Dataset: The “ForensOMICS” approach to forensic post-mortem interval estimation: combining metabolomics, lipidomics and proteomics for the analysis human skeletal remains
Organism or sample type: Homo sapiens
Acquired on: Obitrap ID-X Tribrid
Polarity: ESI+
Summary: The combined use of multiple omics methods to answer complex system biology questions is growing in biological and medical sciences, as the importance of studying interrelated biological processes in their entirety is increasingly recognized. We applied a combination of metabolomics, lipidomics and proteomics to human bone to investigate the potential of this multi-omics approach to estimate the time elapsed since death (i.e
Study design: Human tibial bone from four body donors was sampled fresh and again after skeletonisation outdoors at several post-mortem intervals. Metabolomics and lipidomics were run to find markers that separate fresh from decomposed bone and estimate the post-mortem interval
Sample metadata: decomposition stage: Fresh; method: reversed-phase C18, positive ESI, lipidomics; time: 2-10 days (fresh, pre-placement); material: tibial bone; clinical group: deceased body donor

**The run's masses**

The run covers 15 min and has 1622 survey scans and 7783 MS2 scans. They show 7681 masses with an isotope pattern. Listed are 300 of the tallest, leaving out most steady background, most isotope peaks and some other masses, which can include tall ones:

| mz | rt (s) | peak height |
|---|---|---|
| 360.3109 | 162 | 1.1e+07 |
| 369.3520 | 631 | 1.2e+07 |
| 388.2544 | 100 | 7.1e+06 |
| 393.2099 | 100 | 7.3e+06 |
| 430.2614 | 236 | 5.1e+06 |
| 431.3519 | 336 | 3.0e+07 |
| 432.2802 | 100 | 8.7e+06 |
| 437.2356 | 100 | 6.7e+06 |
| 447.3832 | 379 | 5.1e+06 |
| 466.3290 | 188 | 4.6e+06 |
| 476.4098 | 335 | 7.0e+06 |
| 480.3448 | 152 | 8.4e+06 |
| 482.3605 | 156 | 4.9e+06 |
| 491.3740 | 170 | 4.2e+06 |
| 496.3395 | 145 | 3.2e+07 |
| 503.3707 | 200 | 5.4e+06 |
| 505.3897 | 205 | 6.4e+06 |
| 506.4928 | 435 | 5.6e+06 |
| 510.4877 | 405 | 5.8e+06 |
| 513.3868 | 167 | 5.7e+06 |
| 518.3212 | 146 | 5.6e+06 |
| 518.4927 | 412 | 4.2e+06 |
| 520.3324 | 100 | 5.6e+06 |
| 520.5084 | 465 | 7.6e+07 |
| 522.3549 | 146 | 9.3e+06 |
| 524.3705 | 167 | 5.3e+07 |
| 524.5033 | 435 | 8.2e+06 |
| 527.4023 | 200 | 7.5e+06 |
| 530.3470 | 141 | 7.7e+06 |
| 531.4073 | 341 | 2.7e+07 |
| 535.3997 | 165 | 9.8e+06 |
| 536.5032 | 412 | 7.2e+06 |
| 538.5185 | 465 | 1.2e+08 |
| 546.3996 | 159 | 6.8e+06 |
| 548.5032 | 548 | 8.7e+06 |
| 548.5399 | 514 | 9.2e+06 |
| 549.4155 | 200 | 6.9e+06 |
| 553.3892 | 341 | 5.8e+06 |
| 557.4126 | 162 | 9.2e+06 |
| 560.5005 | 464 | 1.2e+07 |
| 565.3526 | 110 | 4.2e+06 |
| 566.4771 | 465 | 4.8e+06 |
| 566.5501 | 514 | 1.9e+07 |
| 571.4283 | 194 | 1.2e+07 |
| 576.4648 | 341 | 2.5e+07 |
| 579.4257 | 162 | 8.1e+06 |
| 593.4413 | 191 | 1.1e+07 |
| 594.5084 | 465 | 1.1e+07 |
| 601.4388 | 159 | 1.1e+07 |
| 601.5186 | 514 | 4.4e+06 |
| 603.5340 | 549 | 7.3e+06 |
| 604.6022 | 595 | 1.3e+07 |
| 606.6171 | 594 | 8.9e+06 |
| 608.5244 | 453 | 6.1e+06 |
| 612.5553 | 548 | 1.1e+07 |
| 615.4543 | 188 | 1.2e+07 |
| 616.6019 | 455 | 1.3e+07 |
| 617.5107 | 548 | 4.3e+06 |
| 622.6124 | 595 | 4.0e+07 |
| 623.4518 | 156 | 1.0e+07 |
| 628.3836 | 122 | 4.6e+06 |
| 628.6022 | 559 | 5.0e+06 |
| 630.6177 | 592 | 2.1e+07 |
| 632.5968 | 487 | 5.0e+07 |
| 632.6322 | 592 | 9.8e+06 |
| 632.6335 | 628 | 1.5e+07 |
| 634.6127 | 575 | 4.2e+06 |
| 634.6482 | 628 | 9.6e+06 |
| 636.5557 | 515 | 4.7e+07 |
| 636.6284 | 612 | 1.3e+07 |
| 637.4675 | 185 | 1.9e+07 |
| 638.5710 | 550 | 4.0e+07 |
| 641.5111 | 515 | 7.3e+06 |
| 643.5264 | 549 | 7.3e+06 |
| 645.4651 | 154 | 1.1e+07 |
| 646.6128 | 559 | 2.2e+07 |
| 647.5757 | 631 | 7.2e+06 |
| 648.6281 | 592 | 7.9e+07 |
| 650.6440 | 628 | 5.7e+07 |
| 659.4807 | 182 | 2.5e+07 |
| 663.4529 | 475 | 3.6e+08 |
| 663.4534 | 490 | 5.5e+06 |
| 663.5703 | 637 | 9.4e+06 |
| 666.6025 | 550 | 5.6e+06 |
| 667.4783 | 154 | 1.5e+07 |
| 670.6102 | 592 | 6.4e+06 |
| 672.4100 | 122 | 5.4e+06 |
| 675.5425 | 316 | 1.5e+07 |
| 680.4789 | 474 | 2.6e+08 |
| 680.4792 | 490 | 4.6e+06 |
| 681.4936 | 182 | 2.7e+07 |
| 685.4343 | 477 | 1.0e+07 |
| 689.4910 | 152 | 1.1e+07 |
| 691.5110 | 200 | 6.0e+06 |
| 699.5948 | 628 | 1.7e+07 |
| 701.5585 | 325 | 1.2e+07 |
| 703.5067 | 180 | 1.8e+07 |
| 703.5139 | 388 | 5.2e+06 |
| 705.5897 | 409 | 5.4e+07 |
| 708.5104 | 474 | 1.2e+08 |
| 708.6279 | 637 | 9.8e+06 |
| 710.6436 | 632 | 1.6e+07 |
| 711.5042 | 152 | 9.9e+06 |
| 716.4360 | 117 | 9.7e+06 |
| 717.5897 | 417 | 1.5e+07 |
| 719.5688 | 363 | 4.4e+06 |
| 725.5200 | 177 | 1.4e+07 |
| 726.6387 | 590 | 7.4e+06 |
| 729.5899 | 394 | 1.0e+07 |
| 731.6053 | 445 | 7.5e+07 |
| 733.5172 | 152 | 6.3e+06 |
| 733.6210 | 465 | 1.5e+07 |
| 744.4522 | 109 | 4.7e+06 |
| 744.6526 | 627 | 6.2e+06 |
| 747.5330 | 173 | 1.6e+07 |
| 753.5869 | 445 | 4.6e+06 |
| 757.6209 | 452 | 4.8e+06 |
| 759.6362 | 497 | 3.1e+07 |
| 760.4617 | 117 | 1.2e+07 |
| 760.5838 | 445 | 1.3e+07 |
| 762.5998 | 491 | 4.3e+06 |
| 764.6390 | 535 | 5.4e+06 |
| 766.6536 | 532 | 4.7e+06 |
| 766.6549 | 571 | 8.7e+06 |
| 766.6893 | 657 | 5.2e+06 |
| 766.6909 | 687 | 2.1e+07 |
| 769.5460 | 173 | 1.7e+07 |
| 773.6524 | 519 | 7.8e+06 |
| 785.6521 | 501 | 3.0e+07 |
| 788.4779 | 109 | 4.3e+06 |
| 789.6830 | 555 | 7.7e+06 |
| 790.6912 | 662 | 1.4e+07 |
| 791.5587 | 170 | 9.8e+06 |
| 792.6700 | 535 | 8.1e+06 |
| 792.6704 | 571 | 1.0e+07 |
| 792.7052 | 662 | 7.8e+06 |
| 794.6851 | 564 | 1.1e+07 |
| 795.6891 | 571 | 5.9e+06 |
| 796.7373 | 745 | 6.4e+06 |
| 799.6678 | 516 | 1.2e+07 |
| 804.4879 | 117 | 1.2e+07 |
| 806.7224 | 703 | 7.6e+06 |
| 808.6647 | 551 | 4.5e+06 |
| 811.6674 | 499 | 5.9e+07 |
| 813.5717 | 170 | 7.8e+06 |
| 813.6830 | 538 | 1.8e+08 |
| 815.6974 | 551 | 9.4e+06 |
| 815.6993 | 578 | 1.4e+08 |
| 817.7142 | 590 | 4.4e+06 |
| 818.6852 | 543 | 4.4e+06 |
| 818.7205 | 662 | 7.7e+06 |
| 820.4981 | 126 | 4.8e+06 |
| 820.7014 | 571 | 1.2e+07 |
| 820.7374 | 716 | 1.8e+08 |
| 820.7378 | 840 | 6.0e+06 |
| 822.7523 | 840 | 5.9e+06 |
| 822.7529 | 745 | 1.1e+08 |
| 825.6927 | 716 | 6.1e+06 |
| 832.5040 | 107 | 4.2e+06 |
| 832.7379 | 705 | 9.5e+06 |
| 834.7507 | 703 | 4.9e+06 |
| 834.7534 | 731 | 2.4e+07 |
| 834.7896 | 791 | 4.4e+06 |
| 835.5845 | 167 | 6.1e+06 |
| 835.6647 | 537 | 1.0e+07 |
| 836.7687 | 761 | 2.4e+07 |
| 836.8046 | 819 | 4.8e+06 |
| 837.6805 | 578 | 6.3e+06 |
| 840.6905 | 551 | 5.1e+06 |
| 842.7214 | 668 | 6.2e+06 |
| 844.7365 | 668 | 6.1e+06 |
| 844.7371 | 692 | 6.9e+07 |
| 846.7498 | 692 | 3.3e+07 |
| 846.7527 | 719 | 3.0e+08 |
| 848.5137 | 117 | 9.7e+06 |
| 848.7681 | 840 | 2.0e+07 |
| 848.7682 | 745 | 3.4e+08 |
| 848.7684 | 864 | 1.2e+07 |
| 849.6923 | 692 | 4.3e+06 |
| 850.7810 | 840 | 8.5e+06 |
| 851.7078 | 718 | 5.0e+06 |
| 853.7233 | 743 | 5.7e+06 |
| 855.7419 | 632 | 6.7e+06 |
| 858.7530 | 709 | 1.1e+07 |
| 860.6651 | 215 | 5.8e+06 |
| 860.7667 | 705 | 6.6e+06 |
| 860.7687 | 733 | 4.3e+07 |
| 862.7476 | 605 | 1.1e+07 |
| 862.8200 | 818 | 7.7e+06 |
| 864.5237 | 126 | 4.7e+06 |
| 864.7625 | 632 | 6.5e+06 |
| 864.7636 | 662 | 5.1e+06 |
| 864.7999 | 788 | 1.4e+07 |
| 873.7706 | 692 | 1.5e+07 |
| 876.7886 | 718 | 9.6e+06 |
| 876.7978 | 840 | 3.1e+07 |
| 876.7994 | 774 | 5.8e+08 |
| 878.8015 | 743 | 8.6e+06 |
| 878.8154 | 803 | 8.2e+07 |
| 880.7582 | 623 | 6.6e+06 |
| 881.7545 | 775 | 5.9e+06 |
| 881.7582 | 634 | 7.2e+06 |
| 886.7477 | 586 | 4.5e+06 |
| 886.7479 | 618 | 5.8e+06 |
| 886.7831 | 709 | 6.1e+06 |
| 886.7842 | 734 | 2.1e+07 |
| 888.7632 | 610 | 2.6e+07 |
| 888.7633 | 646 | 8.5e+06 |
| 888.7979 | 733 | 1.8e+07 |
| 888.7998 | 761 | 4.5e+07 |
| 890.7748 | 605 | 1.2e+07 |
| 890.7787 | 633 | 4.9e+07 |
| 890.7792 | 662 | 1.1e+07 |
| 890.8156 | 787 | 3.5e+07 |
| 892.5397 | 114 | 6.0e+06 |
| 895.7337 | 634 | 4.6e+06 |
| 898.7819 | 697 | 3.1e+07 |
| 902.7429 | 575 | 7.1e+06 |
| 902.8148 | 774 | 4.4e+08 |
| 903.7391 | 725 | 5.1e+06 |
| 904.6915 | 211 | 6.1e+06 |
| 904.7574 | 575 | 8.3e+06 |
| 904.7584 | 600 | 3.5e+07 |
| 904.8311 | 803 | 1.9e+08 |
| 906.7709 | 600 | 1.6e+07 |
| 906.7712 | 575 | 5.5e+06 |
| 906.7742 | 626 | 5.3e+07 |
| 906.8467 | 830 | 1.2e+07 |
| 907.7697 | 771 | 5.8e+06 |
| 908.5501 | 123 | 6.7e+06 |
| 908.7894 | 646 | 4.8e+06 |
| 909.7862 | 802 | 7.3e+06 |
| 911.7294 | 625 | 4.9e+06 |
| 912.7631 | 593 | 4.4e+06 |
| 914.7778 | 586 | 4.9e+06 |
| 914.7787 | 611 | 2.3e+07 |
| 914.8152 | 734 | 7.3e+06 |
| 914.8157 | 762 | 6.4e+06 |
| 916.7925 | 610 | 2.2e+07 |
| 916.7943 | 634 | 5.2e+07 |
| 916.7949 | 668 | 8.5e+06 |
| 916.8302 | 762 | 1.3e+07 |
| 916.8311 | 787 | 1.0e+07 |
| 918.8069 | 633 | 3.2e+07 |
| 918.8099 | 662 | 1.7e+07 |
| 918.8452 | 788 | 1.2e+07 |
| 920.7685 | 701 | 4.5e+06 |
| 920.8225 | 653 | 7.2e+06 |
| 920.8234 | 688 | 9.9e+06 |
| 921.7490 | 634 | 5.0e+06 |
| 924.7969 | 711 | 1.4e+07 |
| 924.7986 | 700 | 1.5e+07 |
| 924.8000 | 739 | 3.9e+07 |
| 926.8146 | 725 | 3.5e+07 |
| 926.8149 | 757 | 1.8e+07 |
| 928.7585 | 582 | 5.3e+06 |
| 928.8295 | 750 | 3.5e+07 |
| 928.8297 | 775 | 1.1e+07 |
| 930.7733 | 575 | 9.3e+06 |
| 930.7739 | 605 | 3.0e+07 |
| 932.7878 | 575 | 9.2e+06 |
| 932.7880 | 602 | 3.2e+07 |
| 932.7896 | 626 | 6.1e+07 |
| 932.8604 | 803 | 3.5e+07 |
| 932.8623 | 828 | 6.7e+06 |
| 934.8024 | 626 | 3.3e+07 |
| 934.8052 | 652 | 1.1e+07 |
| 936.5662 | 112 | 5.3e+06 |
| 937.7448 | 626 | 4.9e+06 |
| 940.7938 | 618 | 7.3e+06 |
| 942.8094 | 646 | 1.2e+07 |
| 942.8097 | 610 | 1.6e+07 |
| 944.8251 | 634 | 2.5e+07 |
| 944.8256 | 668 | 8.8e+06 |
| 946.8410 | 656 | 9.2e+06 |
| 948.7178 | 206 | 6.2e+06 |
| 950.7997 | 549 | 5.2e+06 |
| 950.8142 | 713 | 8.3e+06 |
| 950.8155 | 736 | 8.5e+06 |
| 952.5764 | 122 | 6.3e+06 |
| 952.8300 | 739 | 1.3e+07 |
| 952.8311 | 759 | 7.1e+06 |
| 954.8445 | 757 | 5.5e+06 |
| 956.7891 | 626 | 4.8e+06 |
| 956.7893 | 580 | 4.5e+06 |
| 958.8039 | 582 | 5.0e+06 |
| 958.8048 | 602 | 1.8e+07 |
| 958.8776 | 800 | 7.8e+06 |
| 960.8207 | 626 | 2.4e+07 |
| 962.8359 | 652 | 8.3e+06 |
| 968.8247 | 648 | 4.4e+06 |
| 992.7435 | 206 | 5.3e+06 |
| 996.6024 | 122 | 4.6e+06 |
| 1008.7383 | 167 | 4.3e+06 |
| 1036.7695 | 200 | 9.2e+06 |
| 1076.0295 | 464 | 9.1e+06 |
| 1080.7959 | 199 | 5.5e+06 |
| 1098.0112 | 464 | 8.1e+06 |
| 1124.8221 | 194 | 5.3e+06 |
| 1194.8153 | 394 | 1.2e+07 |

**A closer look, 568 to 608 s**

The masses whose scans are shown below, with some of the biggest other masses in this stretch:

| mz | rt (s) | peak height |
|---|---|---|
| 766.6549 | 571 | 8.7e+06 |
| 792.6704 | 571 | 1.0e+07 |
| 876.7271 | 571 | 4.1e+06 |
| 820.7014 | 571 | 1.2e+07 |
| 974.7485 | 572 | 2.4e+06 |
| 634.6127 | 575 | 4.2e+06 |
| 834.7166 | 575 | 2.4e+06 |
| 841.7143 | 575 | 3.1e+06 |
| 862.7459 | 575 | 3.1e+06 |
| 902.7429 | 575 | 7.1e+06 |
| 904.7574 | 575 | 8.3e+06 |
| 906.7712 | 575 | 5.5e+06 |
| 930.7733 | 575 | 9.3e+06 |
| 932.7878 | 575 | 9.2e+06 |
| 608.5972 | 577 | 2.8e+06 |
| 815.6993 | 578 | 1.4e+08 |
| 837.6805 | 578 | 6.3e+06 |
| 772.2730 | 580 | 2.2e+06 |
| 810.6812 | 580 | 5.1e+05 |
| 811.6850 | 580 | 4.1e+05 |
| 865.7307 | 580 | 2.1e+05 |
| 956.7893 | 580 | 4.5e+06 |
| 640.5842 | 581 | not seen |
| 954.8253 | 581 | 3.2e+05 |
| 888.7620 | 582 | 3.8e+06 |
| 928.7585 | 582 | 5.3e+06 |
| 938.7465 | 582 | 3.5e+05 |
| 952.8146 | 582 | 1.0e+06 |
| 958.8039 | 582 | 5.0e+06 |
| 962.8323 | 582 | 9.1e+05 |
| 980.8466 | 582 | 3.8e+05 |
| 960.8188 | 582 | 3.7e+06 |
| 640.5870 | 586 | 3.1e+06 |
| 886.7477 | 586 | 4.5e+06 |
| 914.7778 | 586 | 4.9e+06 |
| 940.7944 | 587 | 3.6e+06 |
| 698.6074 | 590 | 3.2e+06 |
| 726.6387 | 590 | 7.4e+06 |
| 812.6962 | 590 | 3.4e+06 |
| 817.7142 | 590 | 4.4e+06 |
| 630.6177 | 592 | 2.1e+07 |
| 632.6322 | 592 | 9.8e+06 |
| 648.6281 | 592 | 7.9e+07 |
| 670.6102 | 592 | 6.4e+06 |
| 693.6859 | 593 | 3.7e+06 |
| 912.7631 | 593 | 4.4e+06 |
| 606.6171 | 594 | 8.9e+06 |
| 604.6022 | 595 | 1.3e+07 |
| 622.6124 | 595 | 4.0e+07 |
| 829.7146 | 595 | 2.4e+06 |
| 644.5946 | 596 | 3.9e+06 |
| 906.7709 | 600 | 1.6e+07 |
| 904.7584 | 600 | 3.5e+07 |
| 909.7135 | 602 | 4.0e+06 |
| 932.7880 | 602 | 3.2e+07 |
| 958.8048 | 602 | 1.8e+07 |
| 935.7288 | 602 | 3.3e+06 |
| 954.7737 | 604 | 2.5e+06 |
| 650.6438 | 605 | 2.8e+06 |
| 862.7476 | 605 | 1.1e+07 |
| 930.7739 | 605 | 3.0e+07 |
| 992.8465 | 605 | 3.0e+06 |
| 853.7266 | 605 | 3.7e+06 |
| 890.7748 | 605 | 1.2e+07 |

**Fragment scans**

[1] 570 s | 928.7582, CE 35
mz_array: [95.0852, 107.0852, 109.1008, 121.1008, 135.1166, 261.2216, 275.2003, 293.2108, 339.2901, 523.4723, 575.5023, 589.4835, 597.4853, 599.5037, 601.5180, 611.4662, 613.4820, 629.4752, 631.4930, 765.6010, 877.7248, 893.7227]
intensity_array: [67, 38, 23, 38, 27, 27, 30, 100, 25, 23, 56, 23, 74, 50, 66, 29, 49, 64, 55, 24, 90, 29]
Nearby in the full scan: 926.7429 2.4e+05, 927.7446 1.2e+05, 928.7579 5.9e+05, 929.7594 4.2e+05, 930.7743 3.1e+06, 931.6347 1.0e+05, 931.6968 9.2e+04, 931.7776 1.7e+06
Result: Best ion formula, uncertain: C57H102NO8+.
Peak assignments:
  95.0852: C7H11+
  107.0852: C8H11+
  109.1008: C8H13+
  121.1008: C9H13+
  135.1166: C10H15+
  275.2003: C18H27O2+
  293.2108: C18H29O3+
  339.2901: C24H37N+•
  523.4723: C33H63O4+
  575.5023: C37H67O4+
  597.4853: C39H65O4+
  599.5037: C39H67O4+
  601.5180: C39H69O4+
  611.4662: C39H63O5+
  613.4820: C39H65O5+
  629.4752: C39H65O6+
  631.4930: C39H67O6+
  893.7227: C57H97O7+ loss of H2O + NH3

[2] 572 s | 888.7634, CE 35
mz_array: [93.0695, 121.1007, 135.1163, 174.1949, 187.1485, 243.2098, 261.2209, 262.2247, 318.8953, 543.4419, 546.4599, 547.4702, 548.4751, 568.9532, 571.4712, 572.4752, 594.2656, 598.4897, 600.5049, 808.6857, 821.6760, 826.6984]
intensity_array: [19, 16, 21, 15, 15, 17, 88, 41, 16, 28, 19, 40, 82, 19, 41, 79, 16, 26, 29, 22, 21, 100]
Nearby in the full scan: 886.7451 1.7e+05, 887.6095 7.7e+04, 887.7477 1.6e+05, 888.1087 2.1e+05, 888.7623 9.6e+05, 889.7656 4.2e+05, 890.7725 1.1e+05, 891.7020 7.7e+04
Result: Best ion formula, uncertain: C55H102NO7+.

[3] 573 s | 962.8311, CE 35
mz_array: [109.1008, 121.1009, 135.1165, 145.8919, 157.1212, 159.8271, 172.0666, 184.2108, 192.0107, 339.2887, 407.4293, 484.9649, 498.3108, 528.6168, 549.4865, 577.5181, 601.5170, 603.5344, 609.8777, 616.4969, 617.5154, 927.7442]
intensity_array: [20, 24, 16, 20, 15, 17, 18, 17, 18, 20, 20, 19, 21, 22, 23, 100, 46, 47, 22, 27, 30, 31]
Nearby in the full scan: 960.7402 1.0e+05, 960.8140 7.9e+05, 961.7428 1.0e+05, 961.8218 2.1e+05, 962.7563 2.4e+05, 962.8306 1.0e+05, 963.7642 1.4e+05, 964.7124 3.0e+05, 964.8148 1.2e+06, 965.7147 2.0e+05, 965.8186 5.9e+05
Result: Best ion formula, uncertain: C59H110NO8+. The spectrum may be mixed.

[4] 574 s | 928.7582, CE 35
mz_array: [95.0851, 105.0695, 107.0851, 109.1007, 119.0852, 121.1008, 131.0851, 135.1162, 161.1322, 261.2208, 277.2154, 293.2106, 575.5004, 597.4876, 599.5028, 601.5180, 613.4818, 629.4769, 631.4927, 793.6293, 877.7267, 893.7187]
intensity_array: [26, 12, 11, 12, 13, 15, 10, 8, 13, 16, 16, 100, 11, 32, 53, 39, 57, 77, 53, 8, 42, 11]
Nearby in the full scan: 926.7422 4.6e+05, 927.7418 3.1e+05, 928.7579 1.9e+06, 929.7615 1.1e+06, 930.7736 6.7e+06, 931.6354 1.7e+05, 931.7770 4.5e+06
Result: Best ion formula, uncertain: C57H102NO8+.
Peak assignments:
  95.0851: C7H11+
  105.0695: C8H9+
  107.0851: C8H11+
  109.1007: C8H13+
  119.0852: C9H11+
  121.1008: C9H13+
  131.0851: C10H11+
  135.1162: C10H15+
  161.1322: C12H17+
  261.2208: C18H29O+
  277.2154: C18H29O2+
  293.2106: C18H29O3+
  575.5004: C37H67O4+
  597.4876: C39H65O4+
  599.5028: C39H67O4+
  601.5180: C39H69O4+
  613.4818: C39H65O5+
  629.4769: C39H65O6+
  631.4927: C39H67O6+
  893.7187: C57H97O7+ loss of H2O + NH3

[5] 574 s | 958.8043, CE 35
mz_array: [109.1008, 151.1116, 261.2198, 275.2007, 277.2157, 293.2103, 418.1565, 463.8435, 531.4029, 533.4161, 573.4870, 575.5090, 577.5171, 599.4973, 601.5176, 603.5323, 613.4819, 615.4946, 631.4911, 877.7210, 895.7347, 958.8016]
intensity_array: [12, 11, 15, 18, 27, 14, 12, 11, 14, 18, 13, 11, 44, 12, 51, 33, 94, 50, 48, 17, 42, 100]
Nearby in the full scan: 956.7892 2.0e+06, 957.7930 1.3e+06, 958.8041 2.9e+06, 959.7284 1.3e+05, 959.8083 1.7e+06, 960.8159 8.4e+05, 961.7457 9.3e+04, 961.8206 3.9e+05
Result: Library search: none. No confident formula. Low-mass fragments fit 151.1116 C10H15O+, 109.1008 C8H13+.

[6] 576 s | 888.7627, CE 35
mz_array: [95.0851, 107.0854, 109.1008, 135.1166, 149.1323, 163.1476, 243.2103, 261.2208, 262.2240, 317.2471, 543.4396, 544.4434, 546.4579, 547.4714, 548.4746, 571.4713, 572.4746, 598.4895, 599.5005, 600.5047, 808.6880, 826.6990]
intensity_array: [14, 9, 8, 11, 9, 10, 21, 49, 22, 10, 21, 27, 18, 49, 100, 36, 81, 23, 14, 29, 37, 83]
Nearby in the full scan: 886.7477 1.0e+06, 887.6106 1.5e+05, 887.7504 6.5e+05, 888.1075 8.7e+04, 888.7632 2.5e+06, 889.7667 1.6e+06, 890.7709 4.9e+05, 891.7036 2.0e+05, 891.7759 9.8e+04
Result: Best ion formula, uncertain: C55H102NO7+.

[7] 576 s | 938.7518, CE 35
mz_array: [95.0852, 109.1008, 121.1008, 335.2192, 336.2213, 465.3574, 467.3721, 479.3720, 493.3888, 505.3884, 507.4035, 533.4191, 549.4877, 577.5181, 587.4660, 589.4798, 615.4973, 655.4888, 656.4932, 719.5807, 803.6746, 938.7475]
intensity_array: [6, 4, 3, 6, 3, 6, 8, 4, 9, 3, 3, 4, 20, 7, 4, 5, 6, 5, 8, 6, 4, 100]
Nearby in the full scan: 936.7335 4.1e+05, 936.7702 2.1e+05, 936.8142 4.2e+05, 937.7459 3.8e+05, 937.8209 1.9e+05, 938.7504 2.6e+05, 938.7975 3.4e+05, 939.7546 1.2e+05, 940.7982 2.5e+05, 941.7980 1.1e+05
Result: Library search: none. No confident formula. Low-mass fragments fit 121.1008 C9H13+, 109.1008 C8H13+, 95.0852 C7H11+. The spectrum may be mixed.

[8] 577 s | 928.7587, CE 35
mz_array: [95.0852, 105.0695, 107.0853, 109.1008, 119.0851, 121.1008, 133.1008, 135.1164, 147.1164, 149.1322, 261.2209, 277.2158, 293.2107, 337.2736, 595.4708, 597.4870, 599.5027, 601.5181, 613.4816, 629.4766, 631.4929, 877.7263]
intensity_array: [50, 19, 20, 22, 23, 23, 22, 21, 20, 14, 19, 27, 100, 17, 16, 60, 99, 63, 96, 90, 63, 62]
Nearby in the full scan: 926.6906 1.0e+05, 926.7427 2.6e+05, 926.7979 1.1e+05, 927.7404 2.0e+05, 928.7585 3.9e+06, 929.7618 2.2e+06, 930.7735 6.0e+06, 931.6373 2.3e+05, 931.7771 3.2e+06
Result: Likely formula C57H98O8 ([M+NH4]+, ion C57H102NO8+). Class: Glycerolipids.
Peak assignments:
  95.0852: C7H11+
  105.0695: C8H9+
  107.0853: C8H11+
  109.1008: C8H13+
  119.0851: C9H11+
  121.1008: C9H13+
  135.1164: C10H15+
  147.1164: C11H15+
  149.1322: C11H17+
  261.2209: C18H29O+
  277.2158: C18H29O2+
  293.2107: C18H29O3+
  337.2736: C21H37O3+
  595.4708: C39H63O4+
  597.4870: C39H65O4+
  599.5027: C39H67O4+
  601.5181: C39H69O4+
  613.4816: C39H65O5+
  629.4766: C39H65O6+
  631.4929: C39H67O6+

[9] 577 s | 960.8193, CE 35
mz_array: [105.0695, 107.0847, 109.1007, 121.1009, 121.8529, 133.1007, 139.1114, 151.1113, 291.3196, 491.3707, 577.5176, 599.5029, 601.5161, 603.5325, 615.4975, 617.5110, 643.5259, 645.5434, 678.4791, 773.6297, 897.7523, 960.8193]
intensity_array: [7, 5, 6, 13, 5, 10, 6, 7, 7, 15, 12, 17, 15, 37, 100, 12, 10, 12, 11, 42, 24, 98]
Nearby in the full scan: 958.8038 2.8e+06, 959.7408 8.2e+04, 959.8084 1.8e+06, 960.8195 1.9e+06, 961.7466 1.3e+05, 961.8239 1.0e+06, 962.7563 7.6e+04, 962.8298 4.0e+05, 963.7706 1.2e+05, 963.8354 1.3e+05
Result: Best ion formula, uncertain: C59H110NO8+.
Peak assignments:
  105.0695: C8H9+
  107.0847: C8H11+
  109.1007: C8H13+
  121.1009: C9H13+
  139.1114: C9H15O+
  151.1113: C10H15O+
  491.3707: C30H51O5+
  577.5176: C37H69O4+
  599.5029: C39H67O4+
  601.5161: C39H69O4+
  603.5325: C39H71O4+
  615.4975: C39H67O5+
  617.5110: C39H69O5+
  643.5259: C41H71O5+
  645.5434: C41H73O5+
  773.6297: C48H85O7+
  897.7523: C57H101O7+
  960.8193: C59H110NO8+ (precursor)

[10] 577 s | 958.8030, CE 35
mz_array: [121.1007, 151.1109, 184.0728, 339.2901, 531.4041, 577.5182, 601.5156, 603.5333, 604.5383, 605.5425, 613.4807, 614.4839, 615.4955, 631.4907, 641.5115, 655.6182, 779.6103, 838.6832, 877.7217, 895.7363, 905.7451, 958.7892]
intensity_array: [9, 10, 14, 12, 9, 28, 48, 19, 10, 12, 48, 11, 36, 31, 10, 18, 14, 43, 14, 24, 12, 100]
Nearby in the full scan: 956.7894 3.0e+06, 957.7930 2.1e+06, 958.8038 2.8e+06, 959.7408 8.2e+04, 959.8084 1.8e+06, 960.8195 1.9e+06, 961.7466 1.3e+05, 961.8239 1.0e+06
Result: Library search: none. No confident formula. Low-mass fragments fit 151.1109 C10H15O+, 121.1007 C9H13+.

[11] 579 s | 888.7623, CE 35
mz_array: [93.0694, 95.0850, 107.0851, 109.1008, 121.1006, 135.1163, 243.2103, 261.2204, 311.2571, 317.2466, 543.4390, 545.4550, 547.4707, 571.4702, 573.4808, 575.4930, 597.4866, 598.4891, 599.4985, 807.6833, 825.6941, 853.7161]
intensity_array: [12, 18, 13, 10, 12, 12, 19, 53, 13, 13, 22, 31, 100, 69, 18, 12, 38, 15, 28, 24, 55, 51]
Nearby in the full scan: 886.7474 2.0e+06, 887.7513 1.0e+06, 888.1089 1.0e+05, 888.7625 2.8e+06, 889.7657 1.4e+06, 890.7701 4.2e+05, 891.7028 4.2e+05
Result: Likely formula C55H98O7 ([M+NH4]+, ion C55H102NO7+). Class: Glycerolipids.
Peak assignments:
  93.0694: C7H9+
  95.0850: C7H11+
  107.0851: C8H11+
  109.1008: C8H13+
  121.1006: C9H13+
  135.1163: C10H15+
  243.2103: C18H27+
  261.2204: C18H29O+
  311.2571: C19H35O3+
  317.2466: C21H33O2+
  543.4390: C35H59O4+
  545.4550: C35H61O4+
  547.4707: C35H63O4+
  571.4702: C37H63O4+
  807.6833: C53H91O5+
  825.6941: C53H93O6+

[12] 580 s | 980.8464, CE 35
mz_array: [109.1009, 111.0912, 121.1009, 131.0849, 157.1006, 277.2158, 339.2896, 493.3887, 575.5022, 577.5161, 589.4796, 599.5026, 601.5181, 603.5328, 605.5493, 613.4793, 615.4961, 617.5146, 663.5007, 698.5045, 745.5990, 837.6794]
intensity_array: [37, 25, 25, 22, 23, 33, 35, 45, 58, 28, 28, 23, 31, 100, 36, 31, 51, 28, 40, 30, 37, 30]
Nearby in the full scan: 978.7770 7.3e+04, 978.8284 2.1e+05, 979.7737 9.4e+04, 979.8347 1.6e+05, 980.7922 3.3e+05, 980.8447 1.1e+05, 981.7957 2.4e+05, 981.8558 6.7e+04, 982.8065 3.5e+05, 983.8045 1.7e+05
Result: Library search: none. No confident formula. Low-mass fragments fit 157.1006 C12H13+, 131.0849 C10H11+, 121.1009 C9H13+, 111.0912 C6H11N2+, 109.1009 C8H13+. The spectrum may be mixed.

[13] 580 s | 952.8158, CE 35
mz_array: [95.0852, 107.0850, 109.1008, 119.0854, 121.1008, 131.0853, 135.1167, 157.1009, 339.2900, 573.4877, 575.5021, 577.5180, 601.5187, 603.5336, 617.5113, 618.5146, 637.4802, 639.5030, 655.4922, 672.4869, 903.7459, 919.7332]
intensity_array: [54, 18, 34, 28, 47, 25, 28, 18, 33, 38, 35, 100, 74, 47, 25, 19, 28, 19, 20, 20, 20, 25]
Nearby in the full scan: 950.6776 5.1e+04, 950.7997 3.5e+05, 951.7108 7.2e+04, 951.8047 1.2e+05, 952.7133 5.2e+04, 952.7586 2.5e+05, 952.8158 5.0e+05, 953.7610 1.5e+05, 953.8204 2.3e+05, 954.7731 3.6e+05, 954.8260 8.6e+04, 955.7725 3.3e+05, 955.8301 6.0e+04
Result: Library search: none. No confident formula. Low-mass fragments fit 157.1009 C12H13+, 135.1167 C10H15+, 131.0853 C10H11+, 121.1008 C9H13+, 119.0854 C9H11+, 109.1008 C8H13+, 107.0850 C8H11+, 95.0852 C7H11+.

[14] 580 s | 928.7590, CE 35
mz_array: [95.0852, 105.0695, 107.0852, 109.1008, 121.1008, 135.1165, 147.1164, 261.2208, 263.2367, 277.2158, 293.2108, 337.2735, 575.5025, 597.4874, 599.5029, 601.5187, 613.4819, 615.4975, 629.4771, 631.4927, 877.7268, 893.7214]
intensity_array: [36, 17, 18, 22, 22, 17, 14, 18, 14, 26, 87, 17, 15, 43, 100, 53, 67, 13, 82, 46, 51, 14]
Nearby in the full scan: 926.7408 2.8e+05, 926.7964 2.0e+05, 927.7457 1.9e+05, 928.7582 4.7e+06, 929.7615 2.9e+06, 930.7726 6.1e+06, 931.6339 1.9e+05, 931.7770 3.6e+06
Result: Best ion formula, uncertain: C57H102NO8+.
Peak assignments:
  95.0852: C7H11+
  105.0695: C8H9+
  107.0852: C8H11+
  109.1008: C8H13+
  121.1008: C9H13+
  135.1165: C10H15+
  147.1164: C11H15+
  261.2208: C18H29O+
  263.2367: C18H31O+
  277.2158: C18H29O2+
  293.2108: C18H29O3+
  337.2735: C21H37O3+
  575.5025: C37H67O4+
  597.4874: C39H65O4+
  599.5029: C39H67O4+
  601.5187: C39H69O4+
  613.4819: C39H65O5+
  615.4975: C39H67O5+
  629.4771: C39H65O6+
  631.4927: C39H67O6+
  893.7214: C57H97O7+ loss of H2O + NH3

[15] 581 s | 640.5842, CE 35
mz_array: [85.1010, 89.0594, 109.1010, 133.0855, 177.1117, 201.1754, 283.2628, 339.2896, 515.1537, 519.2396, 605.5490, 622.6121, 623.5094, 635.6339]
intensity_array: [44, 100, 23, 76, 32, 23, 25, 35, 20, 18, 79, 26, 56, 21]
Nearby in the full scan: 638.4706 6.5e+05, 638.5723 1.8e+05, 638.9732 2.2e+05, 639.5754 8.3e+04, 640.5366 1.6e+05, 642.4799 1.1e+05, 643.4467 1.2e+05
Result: Likely formula C39H74O5 ([M+NH4]+, ion C39H78NO5+). This scan alone may not settle the call.
Peak assignments:
  85.1010: C6H13+
  109.1010: C8H13+
  283.2628: C18H35O2+
  339.2896: C21H39O3+
  605.5490: C39H73O4+ loss of H2O + NH3

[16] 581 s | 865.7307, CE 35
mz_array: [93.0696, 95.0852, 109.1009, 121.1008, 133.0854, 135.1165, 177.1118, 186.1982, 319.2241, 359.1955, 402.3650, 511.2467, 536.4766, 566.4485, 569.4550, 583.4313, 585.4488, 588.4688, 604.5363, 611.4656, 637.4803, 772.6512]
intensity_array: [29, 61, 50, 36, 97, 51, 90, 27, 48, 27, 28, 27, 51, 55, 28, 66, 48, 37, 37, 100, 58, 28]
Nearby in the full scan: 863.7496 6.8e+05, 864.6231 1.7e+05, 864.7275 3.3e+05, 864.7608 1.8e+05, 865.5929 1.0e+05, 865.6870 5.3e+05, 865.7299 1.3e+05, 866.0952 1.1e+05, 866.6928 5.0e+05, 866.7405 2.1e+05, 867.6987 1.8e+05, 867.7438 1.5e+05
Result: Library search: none. No confident formula. Low-mass fragments fit 135.1165 C10H15+, 121.1008 C9H13+, 109.1009 C8H13+, 95.0852 C7H11+, 93.0696 C7H9+. The spectrum may be mixed.

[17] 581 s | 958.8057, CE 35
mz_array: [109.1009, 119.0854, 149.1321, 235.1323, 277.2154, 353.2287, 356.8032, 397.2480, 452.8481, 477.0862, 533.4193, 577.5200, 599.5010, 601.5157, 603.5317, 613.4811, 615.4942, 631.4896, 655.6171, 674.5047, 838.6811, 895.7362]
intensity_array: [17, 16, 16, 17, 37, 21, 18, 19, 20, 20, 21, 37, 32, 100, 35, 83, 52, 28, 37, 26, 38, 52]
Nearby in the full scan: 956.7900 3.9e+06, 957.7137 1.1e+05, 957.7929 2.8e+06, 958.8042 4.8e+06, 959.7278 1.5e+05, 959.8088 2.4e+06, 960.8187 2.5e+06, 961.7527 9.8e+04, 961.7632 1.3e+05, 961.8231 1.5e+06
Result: Tentatively the lipid HexCer 53:4;O3 (C59H109NO9, [M+H-H2O]+).
Peak assignments:
  109.1009: C8H13+
  119.0854: C9H11+
  149.1321: C11H17+
  235.1323: C14H19O3+
  277.2154: C18H29O2+
  533.4193: C33H57O5+
  577.5200: C40H67NO+•
  599.5010: C39H67O4+
  601.5157: C39H69O4+
  603.5317: C39H71O4+
  613.4811: C39H65O5+
  615.4942: C39H67O5+
  631.4896: C39H67O6+
  895.7362: C57H99O7+

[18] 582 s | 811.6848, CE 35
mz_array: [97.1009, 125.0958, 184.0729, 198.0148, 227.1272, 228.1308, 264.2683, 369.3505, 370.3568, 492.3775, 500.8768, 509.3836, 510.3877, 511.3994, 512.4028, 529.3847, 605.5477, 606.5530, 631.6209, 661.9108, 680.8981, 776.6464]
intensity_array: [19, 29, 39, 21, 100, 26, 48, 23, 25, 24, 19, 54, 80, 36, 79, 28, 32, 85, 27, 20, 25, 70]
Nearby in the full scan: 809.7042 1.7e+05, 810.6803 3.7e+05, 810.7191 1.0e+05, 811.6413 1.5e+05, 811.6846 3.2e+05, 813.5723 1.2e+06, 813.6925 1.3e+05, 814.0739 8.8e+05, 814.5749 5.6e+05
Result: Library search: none. No confident formula. Mass differences fit H2O + NH3 to 776.6464, C6H12O6 to 631.6209. Low-mass fragments fit 125.0958 C8H13O+, 97.1009 C7H13+.

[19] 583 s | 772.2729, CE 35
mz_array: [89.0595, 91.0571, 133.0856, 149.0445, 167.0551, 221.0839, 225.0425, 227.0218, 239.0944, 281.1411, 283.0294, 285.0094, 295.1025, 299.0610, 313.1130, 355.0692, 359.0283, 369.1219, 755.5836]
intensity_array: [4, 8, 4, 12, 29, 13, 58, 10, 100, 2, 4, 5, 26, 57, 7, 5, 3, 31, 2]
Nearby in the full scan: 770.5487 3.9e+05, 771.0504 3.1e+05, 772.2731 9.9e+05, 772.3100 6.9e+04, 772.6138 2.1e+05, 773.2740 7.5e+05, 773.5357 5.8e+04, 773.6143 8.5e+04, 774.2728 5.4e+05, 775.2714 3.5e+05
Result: Likely siloxane background ion.

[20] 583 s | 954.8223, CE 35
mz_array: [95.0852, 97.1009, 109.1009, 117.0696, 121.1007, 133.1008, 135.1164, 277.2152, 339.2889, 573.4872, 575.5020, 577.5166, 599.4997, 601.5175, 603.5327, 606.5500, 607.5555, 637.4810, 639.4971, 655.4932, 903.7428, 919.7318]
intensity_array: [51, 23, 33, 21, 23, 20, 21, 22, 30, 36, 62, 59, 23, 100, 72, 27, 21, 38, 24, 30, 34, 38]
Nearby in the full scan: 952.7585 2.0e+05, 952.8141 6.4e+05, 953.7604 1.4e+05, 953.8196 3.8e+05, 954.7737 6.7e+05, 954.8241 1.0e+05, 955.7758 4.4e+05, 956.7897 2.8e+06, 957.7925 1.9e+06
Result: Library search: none. No confident formula. Low-mass fragments fit 135.1164 C10H15+, 121.1007 C9H13+, 117.0696 C9H9+, 109.1009 C8H13+, 97.1009 C7H13+, 95.0852 C7H11+. The spectrum may be mixed.

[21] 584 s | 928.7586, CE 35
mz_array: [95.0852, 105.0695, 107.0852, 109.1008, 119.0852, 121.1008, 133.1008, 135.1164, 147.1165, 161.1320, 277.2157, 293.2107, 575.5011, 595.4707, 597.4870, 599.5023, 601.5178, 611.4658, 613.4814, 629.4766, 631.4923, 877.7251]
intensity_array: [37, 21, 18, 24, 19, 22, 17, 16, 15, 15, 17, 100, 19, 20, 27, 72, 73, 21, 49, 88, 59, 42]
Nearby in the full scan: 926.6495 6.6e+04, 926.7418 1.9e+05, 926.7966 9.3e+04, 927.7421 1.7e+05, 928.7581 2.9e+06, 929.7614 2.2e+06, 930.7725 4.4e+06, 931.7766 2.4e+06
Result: Best ion formula, uncertain: C57H102NO8+.
Peak assignments:
  95.0852: C7H11+
  105.0695: C8H9+
  107.0852: C8H11+
  109.1008: C8H13+
  119.0852: C9H11+
  121.1008: C9H13+
  135.1164: C10H15+
  147.1165: C11H15+
  161.1320: C12H17+
  277.2157: C18H29O2+
  293.2107: C18H29O3+
  575.5011: C37H67O4+
  595.4707: C39H63O4+
  597.4870: C39H65O4+
  599.5023: C39H67O4+
  601.5178: C39H69O4+
  611.4658: C39H63O5+
  613.4814: C39H65O5+
  629.4766: C39H65O6+
  631.4923: C39H67O6+

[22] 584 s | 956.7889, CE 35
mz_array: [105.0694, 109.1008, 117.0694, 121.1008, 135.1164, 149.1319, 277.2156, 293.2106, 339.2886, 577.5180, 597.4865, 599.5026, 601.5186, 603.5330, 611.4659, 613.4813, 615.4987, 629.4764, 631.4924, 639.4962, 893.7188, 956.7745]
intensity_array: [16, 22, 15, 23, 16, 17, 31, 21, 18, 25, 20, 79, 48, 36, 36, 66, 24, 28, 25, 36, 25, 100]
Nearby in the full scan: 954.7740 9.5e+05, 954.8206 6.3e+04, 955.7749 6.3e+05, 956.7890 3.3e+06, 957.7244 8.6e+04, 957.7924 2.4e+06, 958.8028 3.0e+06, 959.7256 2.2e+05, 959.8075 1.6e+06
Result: Likely formula C59H102O8 ([M+NH4]+, ion C59H106NO8+).
Peak assignments:
  105.0694: C8H9+
  109.1008: C8H13+
  117.0694: C9H9+
  121.1008: C9H13+
  135.1164: C10H15+
  149.1319: C11H17+
  277.2156: C18H29O2+
  293.2106: C18H29O3+
  339.2886: C21H39O3+
  577.5180: C37H69O4+
  597.4865: C39H65O4+
  599.5026: C39H67O4+
  601.5186: C39H69O4+
  603.5330: C39H71O4+
  611.4659: C39H63O5+
  613.4813: C39H65O5+
  615.4987: C39H67O5+
  629.4764: C39H65O6+
  631.4924: C39H67O6+
  639.4962: C41H67O5+
  893.7188: C57H97O7+

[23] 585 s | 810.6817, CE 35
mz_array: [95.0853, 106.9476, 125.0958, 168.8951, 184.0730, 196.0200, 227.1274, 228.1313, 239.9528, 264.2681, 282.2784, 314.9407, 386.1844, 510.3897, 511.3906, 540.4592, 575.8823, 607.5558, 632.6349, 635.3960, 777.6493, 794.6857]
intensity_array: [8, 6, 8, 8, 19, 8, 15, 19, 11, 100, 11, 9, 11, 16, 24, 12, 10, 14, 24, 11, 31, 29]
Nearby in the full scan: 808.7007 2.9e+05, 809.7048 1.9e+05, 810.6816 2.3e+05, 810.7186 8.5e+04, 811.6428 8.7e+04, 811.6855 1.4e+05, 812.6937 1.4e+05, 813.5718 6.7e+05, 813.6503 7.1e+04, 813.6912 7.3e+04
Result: The fragments point to hexosylceramide: HexCer 18:1;O2/24:1, C48H91NO8, [M+H]+.
Peak assignments:
  95.0853: C7H11+
  125.0958: C8H13O+
  227.1274: C12H19O4+
  264.2681: C18H34N+
  282.2784: C18H36NO+
  510.3897: C30H54O6+•
  540.4592: C32H62NO5+

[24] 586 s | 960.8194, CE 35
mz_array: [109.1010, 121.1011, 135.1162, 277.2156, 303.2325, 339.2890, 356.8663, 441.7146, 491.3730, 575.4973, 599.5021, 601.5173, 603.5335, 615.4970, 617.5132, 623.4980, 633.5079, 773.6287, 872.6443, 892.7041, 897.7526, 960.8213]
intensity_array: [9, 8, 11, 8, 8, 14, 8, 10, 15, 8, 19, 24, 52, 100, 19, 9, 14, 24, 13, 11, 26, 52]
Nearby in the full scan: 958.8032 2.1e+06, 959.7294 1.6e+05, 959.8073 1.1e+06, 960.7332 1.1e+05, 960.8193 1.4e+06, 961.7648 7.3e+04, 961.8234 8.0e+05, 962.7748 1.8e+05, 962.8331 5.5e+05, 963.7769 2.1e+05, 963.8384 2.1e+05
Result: Best ion formula, uncertain: C59H110NO8+.
Peak assignments:
  109.1010: C8H13+
  121.1011: C9H13+
  135.1162: C10H15+
  277.2156: C18H29O2+
  339.2890: C21H39O3+
  491.3730: C30H51O5+
  599.5021: C39H67O4+
  601.5173: C39H69O4+
  603.5335: C39H71O4+
  615.4970: C39H67O5+
  617.5132: C39H69O5+
  633.5079: C39H69O6+
  773.6287: C48H85O7+
  897.7526: C57H101O7+
  960.8213: C59H110NO8+ (precursor)

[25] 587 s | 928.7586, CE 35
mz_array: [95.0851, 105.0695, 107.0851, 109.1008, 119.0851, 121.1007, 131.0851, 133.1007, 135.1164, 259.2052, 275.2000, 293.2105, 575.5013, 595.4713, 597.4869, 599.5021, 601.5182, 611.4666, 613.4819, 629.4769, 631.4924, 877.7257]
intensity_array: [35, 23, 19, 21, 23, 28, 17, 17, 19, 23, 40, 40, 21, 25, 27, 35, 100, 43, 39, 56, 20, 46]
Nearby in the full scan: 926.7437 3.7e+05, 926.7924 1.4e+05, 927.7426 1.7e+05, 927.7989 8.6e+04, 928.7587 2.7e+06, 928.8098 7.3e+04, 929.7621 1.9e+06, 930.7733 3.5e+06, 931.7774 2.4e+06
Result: Best ion formula, uncertain: C57H102NO8+.
Peak assignments:
  95.0851: C7H11+
  105.0695: C8H9+
  107.0851: C8H11+
  109.1008: C8H13+
  119.0851: C9H11+
  121.1007: C9H13+
  131.0851: C10H11+
  135.1164: C10H15+
  259.2052: C18H27O+
  275.2000: C18H27O2+
  293.2105: C18H29O3+
  575.5013: C37H67O4+
  595.4713: C39H63O4+
  597.4869: C39H65O4+
  599.5021: C39H67O4+
  601.5182: C39H69O4+
  611.4666: C39H63O5+
  613.4819: C39H65O5+
  629.4769: C39H65O6+
  631.4924: C39H67O6+

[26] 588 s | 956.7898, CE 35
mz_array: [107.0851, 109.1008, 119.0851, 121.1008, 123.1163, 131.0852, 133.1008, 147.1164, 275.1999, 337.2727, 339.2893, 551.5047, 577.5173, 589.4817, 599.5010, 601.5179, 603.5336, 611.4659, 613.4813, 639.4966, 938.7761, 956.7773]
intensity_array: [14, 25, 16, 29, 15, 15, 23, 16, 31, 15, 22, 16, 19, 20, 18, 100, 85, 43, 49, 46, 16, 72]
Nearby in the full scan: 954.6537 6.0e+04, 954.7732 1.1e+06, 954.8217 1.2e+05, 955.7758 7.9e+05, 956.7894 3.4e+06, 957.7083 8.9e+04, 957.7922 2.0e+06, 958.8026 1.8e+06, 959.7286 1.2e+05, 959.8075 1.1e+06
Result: Likely formula C59H102O8 ([M+NH4]+, ion C59H106NO8+). Class: Glycerolipids.
Peak assignments:
  107.0851: C8H11+
  109.1008: C8H13+
  119.0851: C9H11+
  121.1008: C9H13+
  123.1163: C9H15+
  131.0852: C10H11+
  147.1164: C11H15+
  275.1999: C18H27O2+
  337.2727: C21H37O3+
  339.2893: C21H39O3+
  551.5047: C38H65NO+•
  577.5173: C37H69O4+
  589.4817: C37H65O5+
  599.5010: C39H67O4+
  601.5179: C39H69O4+
  603.5336: C39H71O4+
  611.4659: C39H63O5+
  613.4813: C39H65O5+
  639.4966: C41H67O5+
  938.7761: C59H104NO7+ loss of H2O
  956.7773: C59H106NO8+ (precursor)

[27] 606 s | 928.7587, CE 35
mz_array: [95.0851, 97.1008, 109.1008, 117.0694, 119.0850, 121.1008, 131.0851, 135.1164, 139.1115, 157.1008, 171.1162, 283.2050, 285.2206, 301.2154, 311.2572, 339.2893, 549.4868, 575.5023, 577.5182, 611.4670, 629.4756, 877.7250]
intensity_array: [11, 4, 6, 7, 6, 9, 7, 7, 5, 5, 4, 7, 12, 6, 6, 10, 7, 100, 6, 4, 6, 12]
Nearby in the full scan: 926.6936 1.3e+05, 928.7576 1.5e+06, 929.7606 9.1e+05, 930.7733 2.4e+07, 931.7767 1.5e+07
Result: Best ion formula, uncertain: C55H103NNaO8+. This ion alone may not settle the call.
Peak assignments:
  95.0851: C7H11+
  97.1008: C7H13+
  109.1008: C8H13+
  117.0694: C9H9+
  119.0850: C9H11+
  121.1008: C9H13+
  131.0851: C10H11+
  135.1164: C10H15+
  139.1115: C9H15O+
  157.1008: C12H13+
  171.1162: C13H15+
  283.2050: C20H27O+
  285.2206: C20H29O+
  301.2154: C20H29O2+
  311.2572: C19H35O3+
  339.2893: C21H39O3+
  549.4868: C35H65O4+
  575.5023: C37H67O4+
  577.5182: C37H69O4+
  629.4756: C37H66NaO6+

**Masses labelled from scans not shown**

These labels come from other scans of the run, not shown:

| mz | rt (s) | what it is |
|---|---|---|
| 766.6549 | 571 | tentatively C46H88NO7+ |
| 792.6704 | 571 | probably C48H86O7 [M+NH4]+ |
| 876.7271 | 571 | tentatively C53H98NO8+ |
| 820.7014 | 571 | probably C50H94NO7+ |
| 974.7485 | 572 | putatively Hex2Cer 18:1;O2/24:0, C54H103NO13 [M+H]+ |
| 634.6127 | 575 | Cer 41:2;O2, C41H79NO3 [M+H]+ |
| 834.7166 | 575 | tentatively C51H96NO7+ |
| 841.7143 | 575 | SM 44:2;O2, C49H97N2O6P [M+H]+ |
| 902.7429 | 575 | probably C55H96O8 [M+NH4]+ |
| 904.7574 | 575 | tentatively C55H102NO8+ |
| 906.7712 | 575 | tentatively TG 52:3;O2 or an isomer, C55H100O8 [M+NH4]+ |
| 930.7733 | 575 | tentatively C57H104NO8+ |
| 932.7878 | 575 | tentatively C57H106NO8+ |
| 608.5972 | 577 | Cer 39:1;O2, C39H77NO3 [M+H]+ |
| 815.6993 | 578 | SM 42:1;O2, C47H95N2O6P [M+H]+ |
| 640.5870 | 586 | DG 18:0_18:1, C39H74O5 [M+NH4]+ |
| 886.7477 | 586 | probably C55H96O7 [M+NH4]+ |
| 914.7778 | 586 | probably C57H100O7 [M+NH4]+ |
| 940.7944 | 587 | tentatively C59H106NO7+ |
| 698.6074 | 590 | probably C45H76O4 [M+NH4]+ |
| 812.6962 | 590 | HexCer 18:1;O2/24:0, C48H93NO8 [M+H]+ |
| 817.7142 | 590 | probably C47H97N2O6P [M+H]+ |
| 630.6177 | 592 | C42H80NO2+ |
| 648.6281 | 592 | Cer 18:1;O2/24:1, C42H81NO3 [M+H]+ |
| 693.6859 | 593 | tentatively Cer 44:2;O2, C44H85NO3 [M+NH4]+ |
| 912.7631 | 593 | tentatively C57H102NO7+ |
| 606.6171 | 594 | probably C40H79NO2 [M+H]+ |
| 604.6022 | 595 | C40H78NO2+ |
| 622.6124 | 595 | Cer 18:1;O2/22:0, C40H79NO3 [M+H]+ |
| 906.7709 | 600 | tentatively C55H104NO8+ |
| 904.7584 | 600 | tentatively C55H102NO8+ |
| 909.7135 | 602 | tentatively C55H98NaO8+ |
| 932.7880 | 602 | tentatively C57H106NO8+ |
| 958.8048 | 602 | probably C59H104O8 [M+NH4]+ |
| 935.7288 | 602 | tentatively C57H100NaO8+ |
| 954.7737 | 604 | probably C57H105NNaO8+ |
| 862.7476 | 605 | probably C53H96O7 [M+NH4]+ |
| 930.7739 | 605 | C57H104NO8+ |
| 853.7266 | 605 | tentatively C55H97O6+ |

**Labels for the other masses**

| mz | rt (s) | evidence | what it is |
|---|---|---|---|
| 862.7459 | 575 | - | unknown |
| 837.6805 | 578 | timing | probably [M+Na]+ of the molecule that gives 815.6993 (SM 42:1;O2) |
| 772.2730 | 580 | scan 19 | probably a siloxane background ion |
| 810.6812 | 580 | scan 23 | HexCer 18:1;O2/24:1, C48H91NO8 [M+H]+ |
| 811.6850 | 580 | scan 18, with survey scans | probably an isotope peak of 810.6812 |
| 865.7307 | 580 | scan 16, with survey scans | probably an isotope peak of 864.7268 |
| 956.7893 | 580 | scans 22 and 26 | probably C59H102O8 [M+NH4]+ |
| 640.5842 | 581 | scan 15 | probably C39H74O5 [M+NH4]+ (not in the survey scan, so doubtful) |
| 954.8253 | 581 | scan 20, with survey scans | probably an isotope peak of 952.8146 |
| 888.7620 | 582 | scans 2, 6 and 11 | probably C55H98O7 [M+NH4]+ |
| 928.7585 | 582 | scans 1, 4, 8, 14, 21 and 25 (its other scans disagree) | probably C57H98O8 [M+NH4]+ |
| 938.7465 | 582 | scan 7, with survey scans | probably an isotope peak of 937.7461 |
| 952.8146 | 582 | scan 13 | unknown |
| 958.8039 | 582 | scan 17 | tentatively HexCer 53:4;O3, C59H109NO9 [M+H-H2O]+ |
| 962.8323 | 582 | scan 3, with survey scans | probably an isotope peak of 960.8188 |
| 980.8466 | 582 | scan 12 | unknown |
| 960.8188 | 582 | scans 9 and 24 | tentatively C59H110NO8+ |
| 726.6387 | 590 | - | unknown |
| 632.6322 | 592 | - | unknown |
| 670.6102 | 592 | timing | probably [M+Na]+ of the molecule that gives 648.6281 (Cer 18:1;O2/24:1) |
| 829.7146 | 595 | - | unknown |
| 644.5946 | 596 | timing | probably [M+Na]+ of the molecule that gives 622.6124 (Cer 18:1;O2/22:0) |
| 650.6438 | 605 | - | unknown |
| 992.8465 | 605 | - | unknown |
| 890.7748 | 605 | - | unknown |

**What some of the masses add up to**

- At 578 s, 2 masses probably come from one molecule, SM 42:1;O2 (C47H95N2O6P): 815.6993 [M+H]+ and 837.6805 [M+Na]+.
- At 592 s, 2 masses probably come from one molecule, Cer 18:1;O2/24:1 (C42H81NO3): 648.6281 [M+H]+ and 670.6102 [M+Na]+.
- At 595 s, 2 masses probably come from one molecule, Cer 18:1;O2/22:0 (C40H79NO3): 622.6124 [M+H]+ and 644.5946 [M+Na]+.